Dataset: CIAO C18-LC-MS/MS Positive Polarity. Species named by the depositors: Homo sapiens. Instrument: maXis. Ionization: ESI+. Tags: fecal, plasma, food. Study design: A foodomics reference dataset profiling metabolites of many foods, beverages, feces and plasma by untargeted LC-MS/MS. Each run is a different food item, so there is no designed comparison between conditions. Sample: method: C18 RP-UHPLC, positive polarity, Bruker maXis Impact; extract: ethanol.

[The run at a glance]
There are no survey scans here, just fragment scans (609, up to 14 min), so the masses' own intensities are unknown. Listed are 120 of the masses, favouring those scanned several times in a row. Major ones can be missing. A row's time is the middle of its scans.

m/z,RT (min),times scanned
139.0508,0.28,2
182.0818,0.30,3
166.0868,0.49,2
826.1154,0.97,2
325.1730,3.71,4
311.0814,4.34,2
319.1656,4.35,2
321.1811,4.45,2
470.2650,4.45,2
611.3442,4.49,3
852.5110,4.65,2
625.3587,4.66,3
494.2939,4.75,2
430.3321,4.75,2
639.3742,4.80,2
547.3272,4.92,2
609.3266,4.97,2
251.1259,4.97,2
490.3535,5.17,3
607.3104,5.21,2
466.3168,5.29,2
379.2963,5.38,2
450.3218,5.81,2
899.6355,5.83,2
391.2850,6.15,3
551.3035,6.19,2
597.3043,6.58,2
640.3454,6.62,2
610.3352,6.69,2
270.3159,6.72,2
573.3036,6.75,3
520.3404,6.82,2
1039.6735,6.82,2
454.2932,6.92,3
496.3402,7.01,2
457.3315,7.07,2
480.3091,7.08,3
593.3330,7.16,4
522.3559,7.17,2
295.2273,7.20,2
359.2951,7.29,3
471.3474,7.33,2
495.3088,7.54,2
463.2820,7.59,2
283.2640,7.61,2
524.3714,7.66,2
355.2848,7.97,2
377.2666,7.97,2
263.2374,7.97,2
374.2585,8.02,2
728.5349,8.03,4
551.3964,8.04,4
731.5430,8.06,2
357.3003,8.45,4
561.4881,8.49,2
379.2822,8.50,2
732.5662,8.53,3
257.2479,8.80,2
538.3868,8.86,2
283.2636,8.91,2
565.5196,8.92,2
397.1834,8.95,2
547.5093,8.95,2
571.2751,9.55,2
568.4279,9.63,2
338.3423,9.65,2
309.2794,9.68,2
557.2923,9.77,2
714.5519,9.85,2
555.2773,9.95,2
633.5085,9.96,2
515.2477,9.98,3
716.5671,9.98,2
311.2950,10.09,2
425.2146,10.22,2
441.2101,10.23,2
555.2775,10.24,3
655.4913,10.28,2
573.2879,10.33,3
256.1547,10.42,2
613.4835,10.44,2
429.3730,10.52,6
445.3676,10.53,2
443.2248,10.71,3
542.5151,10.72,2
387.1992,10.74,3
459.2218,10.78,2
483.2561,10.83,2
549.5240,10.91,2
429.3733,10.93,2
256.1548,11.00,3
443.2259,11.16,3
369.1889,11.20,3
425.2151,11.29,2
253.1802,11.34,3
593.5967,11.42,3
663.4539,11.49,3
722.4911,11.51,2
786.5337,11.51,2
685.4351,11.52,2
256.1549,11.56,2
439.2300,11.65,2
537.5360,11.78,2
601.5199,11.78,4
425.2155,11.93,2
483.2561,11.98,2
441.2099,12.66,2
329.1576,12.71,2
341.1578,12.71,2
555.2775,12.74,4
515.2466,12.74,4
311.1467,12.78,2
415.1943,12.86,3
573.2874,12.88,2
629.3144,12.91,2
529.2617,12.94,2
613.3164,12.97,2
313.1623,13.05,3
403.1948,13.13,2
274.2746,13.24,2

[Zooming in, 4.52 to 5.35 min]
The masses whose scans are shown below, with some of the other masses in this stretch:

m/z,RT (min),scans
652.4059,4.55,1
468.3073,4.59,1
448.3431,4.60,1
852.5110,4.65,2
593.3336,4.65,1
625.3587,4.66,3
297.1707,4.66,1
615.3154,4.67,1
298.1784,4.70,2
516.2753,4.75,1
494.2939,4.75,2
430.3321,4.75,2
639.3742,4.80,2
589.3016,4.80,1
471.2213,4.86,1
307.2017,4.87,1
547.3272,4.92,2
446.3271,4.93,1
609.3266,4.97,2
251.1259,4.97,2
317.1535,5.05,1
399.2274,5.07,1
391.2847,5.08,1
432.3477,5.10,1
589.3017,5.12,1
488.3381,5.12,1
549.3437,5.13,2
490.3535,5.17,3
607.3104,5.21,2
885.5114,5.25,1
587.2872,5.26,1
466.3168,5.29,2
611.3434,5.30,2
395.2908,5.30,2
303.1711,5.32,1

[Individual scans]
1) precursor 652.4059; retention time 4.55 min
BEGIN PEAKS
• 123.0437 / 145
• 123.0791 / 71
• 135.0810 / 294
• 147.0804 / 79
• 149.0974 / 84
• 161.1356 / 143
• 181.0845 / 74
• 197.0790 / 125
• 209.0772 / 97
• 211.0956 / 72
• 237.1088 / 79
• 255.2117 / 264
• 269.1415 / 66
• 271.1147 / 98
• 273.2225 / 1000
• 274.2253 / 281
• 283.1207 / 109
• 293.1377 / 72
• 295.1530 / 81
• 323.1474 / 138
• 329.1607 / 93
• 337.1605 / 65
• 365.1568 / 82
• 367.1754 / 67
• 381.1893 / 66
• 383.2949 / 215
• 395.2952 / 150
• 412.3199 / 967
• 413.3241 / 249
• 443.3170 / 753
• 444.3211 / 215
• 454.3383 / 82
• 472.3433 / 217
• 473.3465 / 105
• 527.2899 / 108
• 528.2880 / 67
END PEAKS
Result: Precursor loses C6H12O6 to 472.3433. Small ions: 135.0810 C9H11O+.

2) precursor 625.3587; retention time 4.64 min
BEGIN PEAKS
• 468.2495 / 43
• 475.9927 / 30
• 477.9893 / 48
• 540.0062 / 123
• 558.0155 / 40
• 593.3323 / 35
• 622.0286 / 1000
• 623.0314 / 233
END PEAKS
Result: Ion formula C34H49N4O7+; adduct and structure open. A better scan would help confirm this. Some main peaks are unassigned, so the spectrum may be mixed.

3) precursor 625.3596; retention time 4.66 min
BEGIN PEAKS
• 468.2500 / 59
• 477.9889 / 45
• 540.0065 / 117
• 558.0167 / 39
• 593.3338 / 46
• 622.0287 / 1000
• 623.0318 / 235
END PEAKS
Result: Ion formula C34H49N4O7+; adduct and structure open. A better scan would help confirm this. Some main peaks are unassigned, so the spectrum may be mixed.

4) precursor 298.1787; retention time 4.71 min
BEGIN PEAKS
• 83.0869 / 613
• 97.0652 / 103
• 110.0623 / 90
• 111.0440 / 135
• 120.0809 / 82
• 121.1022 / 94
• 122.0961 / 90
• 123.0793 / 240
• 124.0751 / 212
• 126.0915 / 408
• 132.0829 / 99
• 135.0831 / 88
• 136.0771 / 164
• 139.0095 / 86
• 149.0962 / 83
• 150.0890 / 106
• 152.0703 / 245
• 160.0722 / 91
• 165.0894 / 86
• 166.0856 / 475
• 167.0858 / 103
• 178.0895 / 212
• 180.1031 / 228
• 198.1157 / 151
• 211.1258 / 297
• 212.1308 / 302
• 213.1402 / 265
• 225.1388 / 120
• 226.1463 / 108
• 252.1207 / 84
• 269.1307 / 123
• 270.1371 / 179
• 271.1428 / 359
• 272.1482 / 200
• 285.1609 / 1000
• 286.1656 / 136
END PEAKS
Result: Small ions: 126.0915 C7H12NO+, 120.0809 C8H10N+, 97.0652 C6H9O+.

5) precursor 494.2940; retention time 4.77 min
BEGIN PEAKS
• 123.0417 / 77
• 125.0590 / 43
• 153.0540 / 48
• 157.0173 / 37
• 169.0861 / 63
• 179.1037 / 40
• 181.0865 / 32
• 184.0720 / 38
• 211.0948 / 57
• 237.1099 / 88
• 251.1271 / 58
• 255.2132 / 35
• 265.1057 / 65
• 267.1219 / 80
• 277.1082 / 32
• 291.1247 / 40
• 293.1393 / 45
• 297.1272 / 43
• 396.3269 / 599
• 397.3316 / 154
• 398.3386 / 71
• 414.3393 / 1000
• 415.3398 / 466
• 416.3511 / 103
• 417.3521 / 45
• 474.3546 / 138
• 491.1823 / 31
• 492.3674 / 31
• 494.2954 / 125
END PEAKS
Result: Likely formula C27H43NO5S ([M+H]+, ion C27H44NO5S+). Estimated probability 0.76.
Assigned peaks:
m/z 169.0861 C9H13O3+
m/z 265.1057 C18H17S+
m/z 267.1219 C18H19S+
m/z 291.1247 C16H19O5+
m/z 293.1393 C16H21O5+
m/z 396.3269 C27H42NO+ loss of H2O4S
m/z 414.3393 C27H44NO2+ loss of SO3
m/z 494.2954 C27H44NO5S+ (precursor)

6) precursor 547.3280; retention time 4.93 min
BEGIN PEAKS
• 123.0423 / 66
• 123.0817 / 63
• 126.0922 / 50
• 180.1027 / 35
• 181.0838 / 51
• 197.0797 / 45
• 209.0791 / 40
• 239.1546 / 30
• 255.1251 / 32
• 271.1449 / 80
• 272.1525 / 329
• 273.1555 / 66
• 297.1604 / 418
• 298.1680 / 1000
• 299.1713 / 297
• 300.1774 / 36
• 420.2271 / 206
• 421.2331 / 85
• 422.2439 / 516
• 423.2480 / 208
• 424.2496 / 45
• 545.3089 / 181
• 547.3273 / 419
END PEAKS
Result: Best ion formula, uncertain: C32H43N4O4+. A better scan would help confirm this. Estimated probability 0.72.
Assigned peaks:
m/z 126.0922 C7H12NO+
m/z 271.1449 C16H19N2O2+
m/z 272.1525 C16H20N2O2+•
m/z 297.1604 C18H21N2O2+
m/z 298.1680 C18H22N2O2+•
m/z 422.2439 C25H32N3O3+
m/z 547.3273 C32H43N4O4+ (precursor)

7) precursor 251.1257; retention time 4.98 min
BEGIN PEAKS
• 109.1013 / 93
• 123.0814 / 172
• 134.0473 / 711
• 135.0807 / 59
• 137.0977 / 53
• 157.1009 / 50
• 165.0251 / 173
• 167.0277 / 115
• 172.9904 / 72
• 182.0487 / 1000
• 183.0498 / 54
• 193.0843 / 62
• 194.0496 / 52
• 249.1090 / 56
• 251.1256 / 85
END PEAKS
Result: Best ion formula, uncertain: C12H20NaO4+. A better scan would help confirm this. Some main peaks are unassigned, so the spectrum may be mixed.

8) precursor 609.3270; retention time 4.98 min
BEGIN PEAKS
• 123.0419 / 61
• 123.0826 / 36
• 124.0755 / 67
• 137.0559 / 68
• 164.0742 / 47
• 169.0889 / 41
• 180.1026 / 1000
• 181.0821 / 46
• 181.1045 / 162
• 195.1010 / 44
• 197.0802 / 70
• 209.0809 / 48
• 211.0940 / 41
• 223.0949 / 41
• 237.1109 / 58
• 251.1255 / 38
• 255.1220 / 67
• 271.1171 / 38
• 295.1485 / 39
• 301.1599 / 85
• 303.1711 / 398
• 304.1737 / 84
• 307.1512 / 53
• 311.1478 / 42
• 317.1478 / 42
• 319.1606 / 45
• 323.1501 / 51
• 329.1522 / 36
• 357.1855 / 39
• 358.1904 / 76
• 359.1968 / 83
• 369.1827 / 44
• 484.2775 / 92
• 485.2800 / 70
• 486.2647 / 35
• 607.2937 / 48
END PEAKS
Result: Likely formula C33H44N4O7 ([M+H]+, ion C33H45N4O7+). A better scan would help confirm this. Estimated probability 0.81.
Assigned peaks:
m/z 124.0755 C7H10NO+
m/z 180.1026 C10H14NO2+
m/z 181.0821 C5H13N2O5+
m/z 211.0940 C6H15N2O6+
m/z 301.1599 C22H21O+
m/z 303.1711 C17H23N2O3+
m/z 307.1512 C12H23N2O7+
m/z 323.1501 C17H23O6+
m/z 359.1968 C20H27N2O4+
m/z 369.1827 C21H25N2O4+
m/z 485.2800 C31H37N2O3+
Ranked candidates for C33H44N4O7 [M+H]+:
CCC1=C(C)C(Cc2[nH]c(Cc3[nH]c(CC4NC(=O)C(C)=C4CCO)c(C)c3CCC(=O)O)c(CCC(=O)O)c2C)NC1=O, p=0.25
CC=C1C(=O)NC(Cc2[nH]c(Cc3[nH]c(=CC4NC(=O)C(C)C4CC)c(=CO)c3CCC(=O)O)c(CCC(=O)O)c2C)C1C, p=0.03
CCC1C(=O)NC(Cc2[nH]c(Cc3[nH]c(C=C4NC(=O)C(C)C4CC)c(C)c3CCC(=O)O)c(CCC(=O)O)c2C)C1=CO, p=0.03
none of these, p=0.69

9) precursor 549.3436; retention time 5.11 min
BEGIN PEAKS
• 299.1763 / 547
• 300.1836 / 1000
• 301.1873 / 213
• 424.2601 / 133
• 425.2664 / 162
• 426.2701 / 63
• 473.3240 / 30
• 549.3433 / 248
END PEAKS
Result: Likely formula C32H44N4O4 ([M+H]+, ion C32H45N4O4+). Estimated probability 0.89. Class: Tetrapyrroles and derivatives. A better scan would help confirm this.
Assigned peaks:
m/z 299.1763 C18H23N2O2+
m/z 300.1836 C18H24N2O2+•
m/z 424.2601 C25H34N3O3+
m/z 549.3433 C32H45N4O4+ (precursor)

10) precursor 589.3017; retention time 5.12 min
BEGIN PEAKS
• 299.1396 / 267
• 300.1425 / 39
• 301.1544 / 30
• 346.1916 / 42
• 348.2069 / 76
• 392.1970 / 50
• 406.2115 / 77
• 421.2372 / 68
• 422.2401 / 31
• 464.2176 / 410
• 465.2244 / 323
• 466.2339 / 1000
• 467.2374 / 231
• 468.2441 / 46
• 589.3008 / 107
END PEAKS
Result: Likely formula C33H40N4O6 ([M+H]+, ion C33H41N4O6+). Estimated probability 0.86. Class: Tetrapyrroles and derivatives.
Assigned peaks:
m/z 299.1396 C17H19N2O3+
m/z 346.1916 C22H24N3O+
m/z 348.2069 C22H26N3O+
m/z 392.1970 C23H26N3O3+
m/z 466.2339 C26H32N3O5+
m/z 589.3008 C33H41N4O6+ (precursor)
Ranked candidates for C33H40N4O6 [M+H]+:
CC=C1C(=CC2=NC(=Cc3[nH]c(CC4NC(=O)C(CC)=C4C)c(C)c3CCC(=O)O)C(CCC(=O)O)=C2C)NC(=O)C1C (in silico), p=0.13
none of these, p=0.87

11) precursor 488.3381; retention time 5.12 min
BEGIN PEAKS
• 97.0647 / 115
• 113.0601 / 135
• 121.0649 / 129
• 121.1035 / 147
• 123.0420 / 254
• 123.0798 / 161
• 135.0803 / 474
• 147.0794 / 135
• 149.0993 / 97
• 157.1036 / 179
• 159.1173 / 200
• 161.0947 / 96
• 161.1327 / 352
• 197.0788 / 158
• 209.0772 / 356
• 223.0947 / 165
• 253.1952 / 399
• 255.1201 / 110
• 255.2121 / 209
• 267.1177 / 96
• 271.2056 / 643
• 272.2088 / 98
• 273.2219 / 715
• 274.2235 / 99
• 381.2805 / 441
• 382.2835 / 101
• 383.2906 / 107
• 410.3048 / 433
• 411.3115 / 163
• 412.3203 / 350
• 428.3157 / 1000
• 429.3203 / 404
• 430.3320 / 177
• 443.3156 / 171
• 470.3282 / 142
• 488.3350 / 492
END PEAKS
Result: Ion formula C29H46NO5+; adduct and structure open. Estimated probability 0.99.
Assigned peaks:
m/z 97.0647 C6H9O+
m/z 113.0601 C6H9O2+
m/z 121.0649 C8H9O+
m/z 135.0803 C9H11O+
m/z 159.1173 C12H15+
m/z 161.1327 C12H17+
m/z 253.1952 C19H25+
m/z 255.2121 C19H27+
m/z 267.1177 C21H15+
m/z 271.2056 C19H27O+
m/z 273.2219 C19H29O+
m/z 381.2805 C26H37O2+
m/z 410.3048 C24H42O5+•
m/z 411.3115 C24H43O5+ loss of C5H3N
m/z 430.3320 C27H44NO3+ loss of C2H2O2
m/z 443.3156 C28H43O4+ loss of CH3NO
m/z 470.3282 C29H44NO4+ loss of H2O
m/z 488.3350 C29H46NO5+ (precursor)

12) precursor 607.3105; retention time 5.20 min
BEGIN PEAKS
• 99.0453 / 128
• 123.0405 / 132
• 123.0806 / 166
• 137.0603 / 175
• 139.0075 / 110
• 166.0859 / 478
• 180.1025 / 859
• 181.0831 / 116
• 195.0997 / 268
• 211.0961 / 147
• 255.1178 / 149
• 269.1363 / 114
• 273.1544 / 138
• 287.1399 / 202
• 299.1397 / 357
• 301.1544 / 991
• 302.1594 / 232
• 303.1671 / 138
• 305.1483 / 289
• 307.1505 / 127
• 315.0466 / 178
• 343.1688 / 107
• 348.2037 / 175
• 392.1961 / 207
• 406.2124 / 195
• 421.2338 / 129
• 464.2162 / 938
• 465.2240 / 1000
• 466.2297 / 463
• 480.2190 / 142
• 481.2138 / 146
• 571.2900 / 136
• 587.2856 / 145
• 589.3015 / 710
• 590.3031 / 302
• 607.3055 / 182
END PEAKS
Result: Likely formula C33H42N4O7 ([M+H]+, ion C33H43N4O7+).

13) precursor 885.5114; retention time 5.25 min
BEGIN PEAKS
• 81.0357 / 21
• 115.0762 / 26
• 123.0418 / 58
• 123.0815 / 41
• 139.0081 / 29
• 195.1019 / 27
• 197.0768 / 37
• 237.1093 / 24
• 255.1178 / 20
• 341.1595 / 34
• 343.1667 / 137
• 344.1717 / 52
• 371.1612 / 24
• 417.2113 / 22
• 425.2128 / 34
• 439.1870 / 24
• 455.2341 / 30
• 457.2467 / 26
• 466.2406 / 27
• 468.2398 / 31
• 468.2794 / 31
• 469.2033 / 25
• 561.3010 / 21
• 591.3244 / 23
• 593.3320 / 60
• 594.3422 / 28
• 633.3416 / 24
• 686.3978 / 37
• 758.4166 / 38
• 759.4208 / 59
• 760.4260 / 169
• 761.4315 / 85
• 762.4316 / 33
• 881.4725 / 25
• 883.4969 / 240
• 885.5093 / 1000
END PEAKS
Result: Small ions: 115.0762 C6H11O2+.

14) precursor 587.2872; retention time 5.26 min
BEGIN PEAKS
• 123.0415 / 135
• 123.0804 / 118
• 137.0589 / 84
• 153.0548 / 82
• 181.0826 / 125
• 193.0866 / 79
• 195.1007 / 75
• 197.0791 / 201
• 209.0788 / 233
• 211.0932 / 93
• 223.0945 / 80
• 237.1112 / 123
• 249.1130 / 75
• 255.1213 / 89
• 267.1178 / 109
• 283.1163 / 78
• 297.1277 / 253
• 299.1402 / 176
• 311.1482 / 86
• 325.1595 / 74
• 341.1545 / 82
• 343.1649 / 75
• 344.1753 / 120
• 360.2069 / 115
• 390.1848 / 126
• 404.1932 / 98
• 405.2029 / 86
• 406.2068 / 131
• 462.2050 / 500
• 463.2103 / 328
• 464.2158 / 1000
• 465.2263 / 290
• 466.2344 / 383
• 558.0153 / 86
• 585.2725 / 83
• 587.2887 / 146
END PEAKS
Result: Best ion formula, uncertain: C33H39N4O6+. Estimated probability 0.56.
Assigned peaks:
m/z 153.0548 C8H9O3+
m/z 181.0826 C5H13N2O5+
m/z 193.0866 C11H13O3+
m/z 211.0932 C6H15N2O6+
m/z 249.1130 C14H17O4+
m/z 267.1178 C21H15+
m/z 297.1277 C22H17O+
m/z 299.1402 C17H19N2O3+
m/z 325.1595 C24H21O+
m/z 341.1545 C24H21O2+
m/z 344.1753 C19H24N2O4+•
m/z 360.2069 C23H26N3O+
m/z 405.2029 C21H29N2O6+
m/z 406.2068 C28H26N2O+•
m/z 462.2050 C26H28N3O5+
m/z 463.2103 C26H29N3O5+•
m/z 465.2263 C26H31N3O5+•
m/z 466.2344 C26H32N3O5+
m/z 587.2887 C33H39N4O6+ (precursor)
Ranked candidates for C33H38N4O6 [M+H]+:
C=CC1=C(C)C(Cc2[nH]c(C=c3[nH]c(=CC4=NC(=O)C(C)C4=CC)c(C)c3CCC(=O)O)c(CCC(=O)O)c2C)NC1=O, p=0.20
Phycourobilin, C=CC1=C(C)C(CC2=NC(=Cc3[nH]c(CC4NC(=O)C(C)=C4C=C)c(C)c3CCC(=O)O)C(CCC(=O)O)=C2C)NC1=O, p=0.04
C=CC1=C(C)C(Cc2[nH]c(C3CC(=O)c4c3[nH]c(Cc3[nH]c(C=O)c(C)c3CCO)c4C)c(CCC(=O)O)c2C)NC1=O, p=0.04
none of these, p=0.72

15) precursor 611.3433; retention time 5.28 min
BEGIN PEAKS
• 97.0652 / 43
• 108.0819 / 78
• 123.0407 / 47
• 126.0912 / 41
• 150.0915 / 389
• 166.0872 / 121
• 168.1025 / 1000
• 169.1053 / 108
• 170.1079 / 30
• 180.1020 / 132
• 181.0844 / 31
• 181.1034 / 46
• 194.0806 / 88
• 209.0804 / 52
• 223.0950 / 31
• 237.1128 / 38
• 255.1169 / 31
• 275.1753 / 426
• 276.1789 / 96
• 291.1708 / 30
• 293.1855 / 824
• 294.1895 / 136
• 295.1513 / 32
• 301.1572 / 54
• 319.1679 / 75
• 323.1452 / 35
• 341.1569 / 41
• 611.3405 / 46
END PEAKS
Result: Likely formula C33H46N4O7 ([M+H]+, ion C33H47N4O7+). Estimated probability 0.83.
Assigned peaks:
m/z 97.0652 C6H9O+
m/z 108.0819 C7H10N+
m/z 126.0912 C7H12NO+
m/z 150.0915 C9H12NO+
m/z 166.0872 C9H12NO2+
m/z 168.1025 C9H14NO2+
m/z 180.1020 C10H14NO2+
m/z 611.3405 C33H47N4O7+ (precursor)

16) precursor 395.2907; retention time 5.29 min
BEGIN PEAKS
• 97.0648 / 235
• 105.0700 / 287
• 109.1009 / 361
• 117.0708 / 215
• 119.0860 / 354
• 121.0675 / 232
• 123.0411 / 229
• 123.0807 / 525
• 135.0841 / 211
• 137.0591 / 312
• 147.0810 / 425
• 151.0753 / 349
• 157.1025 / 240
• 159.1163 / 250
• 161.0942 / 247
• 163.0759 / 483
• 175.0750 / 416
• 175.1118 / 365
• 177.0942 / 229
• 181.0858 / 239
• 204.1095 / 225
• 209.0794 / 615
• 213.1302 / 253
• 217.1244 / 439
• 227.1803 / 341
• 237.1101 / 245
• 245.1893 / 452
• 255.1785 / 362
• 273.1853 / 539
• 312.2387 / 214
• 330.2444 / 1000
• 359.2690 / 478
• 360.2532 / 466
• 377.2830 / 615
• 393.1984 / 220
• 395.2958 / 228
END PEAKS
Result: Best ion formula, uncertain: C22H39N2O4+.

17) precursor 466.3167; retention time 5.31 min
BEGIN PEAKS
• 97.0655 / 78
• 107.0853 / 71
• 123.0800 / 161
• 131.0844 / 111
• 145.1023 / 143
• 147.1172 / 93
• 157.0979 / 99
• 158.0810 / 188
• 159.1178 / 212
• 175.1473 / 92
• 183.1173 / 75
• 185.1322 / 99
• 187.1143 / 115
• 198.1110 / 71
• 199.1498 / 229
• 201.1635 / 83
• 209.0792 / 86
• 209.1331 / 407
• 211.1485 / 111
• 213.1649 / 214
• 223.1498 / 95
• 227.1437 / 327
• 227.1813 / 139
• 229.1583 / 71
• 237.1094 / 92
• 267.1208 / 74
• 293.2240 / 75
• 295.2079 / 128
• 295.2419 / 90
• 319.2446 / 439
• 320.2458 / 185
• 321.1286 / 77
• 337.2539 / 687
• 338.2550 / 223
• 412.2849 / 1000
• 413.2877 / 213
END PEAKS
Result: [M+H]+ of C26H43NO6, probably glycocholic acid, CC(CCC(=O)NCC(=O)O)C1CCC2C3C(O)CC4CC(O)CCC4(C)C3CC(O)C12C. Estimated probability 0.86. Class: Steroids and steroid derivatives.
Assigned peaks:
m/z 97.0655 C6H9O+
m/z 107.0853 C8H11+
m/z 145.1023 C11H13+
m/z 147.1172 C11H15+
m/z 158.0810 C7H12NO3+
m/z 159.1178 C12H15+
m/z 183.1173 C14H15+
m/z 185.1322 C14H17+
m/z 199.1498 C15H19+
m/z 209.1331 C16H17+
m/z 211.1485 C16H19+
m/z 213.1649 C16H21+
m/z 223.1498 C17H19+
m/z 227.1437 C16H19O+
m/z 227.1813 C17H23+
m/z 337.2539 C24H33O+
m/z 412.2849 C26H38NO3+ loss of 3 H2O
Ranked candidates for C26H43NO6 [M+H]+:
glycocholic acid, CC(CCC(=O)NCC(=O)O)C1CCC2C3C(O)CC4CC(O)CCC4(C)C3CC(O)C12C, p=0.86
none of these, p=0.14

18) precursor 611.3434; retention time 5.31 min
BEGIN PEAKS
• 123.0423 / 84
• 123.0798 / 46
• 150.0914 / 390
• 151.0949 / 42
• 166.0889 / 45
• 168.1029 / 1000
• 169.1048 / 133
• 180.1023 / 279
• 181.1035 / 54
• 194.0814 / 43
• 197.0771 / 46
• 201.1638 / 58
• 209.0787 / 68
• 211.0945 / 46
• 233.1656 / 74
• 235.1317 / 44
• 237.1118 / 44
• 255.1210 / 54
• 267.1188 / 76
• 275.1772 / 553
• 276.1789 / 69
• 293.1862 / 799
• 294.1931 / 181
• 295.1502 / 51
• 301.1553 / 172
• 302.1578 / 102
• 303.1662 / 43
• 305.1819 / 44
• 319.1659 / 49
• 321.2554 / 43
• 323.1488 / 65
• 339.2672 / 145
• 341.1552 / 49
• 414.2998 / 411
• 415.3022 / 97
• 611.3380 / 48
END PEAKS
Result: Likely formula C33H46N4O7 ([M+H]+, ion C33H47N4O7+). Estimated probability 0.79. Class: Tetrapyrroles and derivatives. A better scan would help confirm this.
Assigned peaks:
m/z 150.0914 C9H12NO+
m/z 168.1029 C9H14NO2+
m/z 180.1023 C10H14NO2+
m/z 194.0814 C10H12NO3+
m/z 201.1638 C15H21+
m/z 233.1656 C14H21N2O+
m/z 275.1772 C16H23N2O2+
m/z 293.1862 C16H25N2O3+
m/z 294.1931 C13H28NO6+
m/z 301.1553 C17H21N2O3+
m/z 303.1662 C12H23N4O5+
m/z 305.1819 C12H25N4O5+
m/z 319.1659 C17H23N2O4+
m/z 321.2554 C19H33N2O2+
m/z 339.2672 C22H33N3+•

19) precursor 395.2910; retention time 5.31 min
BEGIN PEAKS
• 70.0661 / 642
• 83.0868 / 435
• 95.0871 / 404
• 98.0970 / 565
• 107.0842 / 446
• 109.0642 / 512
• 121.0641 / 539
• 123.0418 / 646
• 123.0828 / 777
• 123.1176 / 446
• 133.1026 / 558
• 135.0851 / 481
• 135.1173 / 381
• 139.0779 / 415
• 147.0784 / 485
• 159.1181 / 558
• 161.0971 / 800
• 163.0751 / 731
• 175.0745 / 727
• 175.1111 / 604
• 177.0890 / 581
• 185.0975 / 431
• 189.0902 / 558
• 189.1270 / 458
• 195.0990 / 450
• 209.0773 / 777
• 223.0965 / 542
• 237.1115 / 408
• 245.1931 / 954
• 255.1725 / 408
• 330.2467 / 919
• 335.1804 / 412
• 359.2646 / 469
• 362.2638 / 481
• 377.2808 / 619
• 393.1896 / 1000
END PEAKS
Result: Best ion formula, uncertain: C22H39N2O4+. A better scan would help confirm this.

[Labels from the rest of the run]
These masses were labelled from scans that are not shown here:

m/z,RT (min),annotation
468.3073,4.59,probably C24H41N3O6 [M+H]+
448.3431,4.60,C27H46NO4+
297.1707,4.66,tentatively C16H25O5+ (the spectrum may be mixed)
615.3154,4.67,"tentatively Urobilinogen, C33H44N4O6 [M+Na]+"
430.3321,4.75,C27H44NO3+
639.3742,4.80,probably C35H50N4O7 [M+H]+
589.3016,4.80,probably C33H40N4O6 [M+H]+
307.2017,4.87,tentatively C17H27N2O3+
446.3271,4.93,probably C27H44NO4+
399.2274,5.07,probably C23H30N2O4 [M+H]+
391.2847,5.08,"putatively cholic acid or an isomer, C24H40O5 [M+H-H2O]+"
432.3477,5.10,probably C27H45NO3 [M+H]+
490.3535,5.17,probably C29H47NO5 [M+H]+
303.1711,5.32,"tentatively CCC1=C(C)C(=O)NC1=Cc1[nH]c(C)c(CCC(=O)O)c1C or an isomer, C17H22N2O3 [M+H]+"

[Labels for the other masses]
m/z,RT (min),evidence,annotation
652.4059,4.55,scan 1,not assigned
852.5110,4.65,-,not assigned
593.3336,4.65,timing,probably [M+H]+ of the molecule that gives 615.3154 (tentatively Urobilinogen)
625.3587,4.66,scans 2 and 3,probably C34H49N4O7+ (the spectrum may be mixed)
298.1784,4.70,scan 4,not assigned
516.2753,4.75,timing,probably [M+Na]+ of the molecule that gives 494.2939 (C27H43NO5S)
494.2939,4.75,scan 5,probably C27H43NO5S [M+H]+
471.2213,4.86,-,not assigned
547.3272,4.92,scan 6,tentatively C32H43N4O4+
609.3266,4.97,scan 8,probably C33H44N4O7 [M+H]+
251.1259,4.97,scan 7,tentatively C12H20NaO4+ (the spectrum may be mixed)
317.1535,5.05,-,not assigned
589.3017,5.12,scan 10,probably C33H40N4O6 [M+H]+
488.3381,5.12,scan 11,C29H46NO5+
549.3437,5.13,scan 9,probably C32H44N4O4 [M+H]+
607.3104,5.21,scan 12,probably C33H42N4O7 [M+H]+
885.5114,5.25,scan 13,not assigned
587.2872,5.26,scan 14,tentatively C33H39N4O6+
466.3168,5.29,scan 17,"likely glycocholic acid, C26H43NO6 [M+H]+"
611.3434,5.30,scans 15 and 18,probably C33H46N4O7 [M+H]+
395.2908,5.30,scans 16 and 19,tentatively C22H39N2O4+

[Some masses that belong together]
- At 4.67 min, 2 masses probably come from one molecule, tentatively Urobilinogen (C33H44N4O6): 615.3154 [M+Na]+ and 593.3336 [M+H]+.
- At 4.75 min, 2 masses probably come from one molecule, C27H43NO5S: 494.2939 [M+H]+ and 516.2753 [M+Na]+.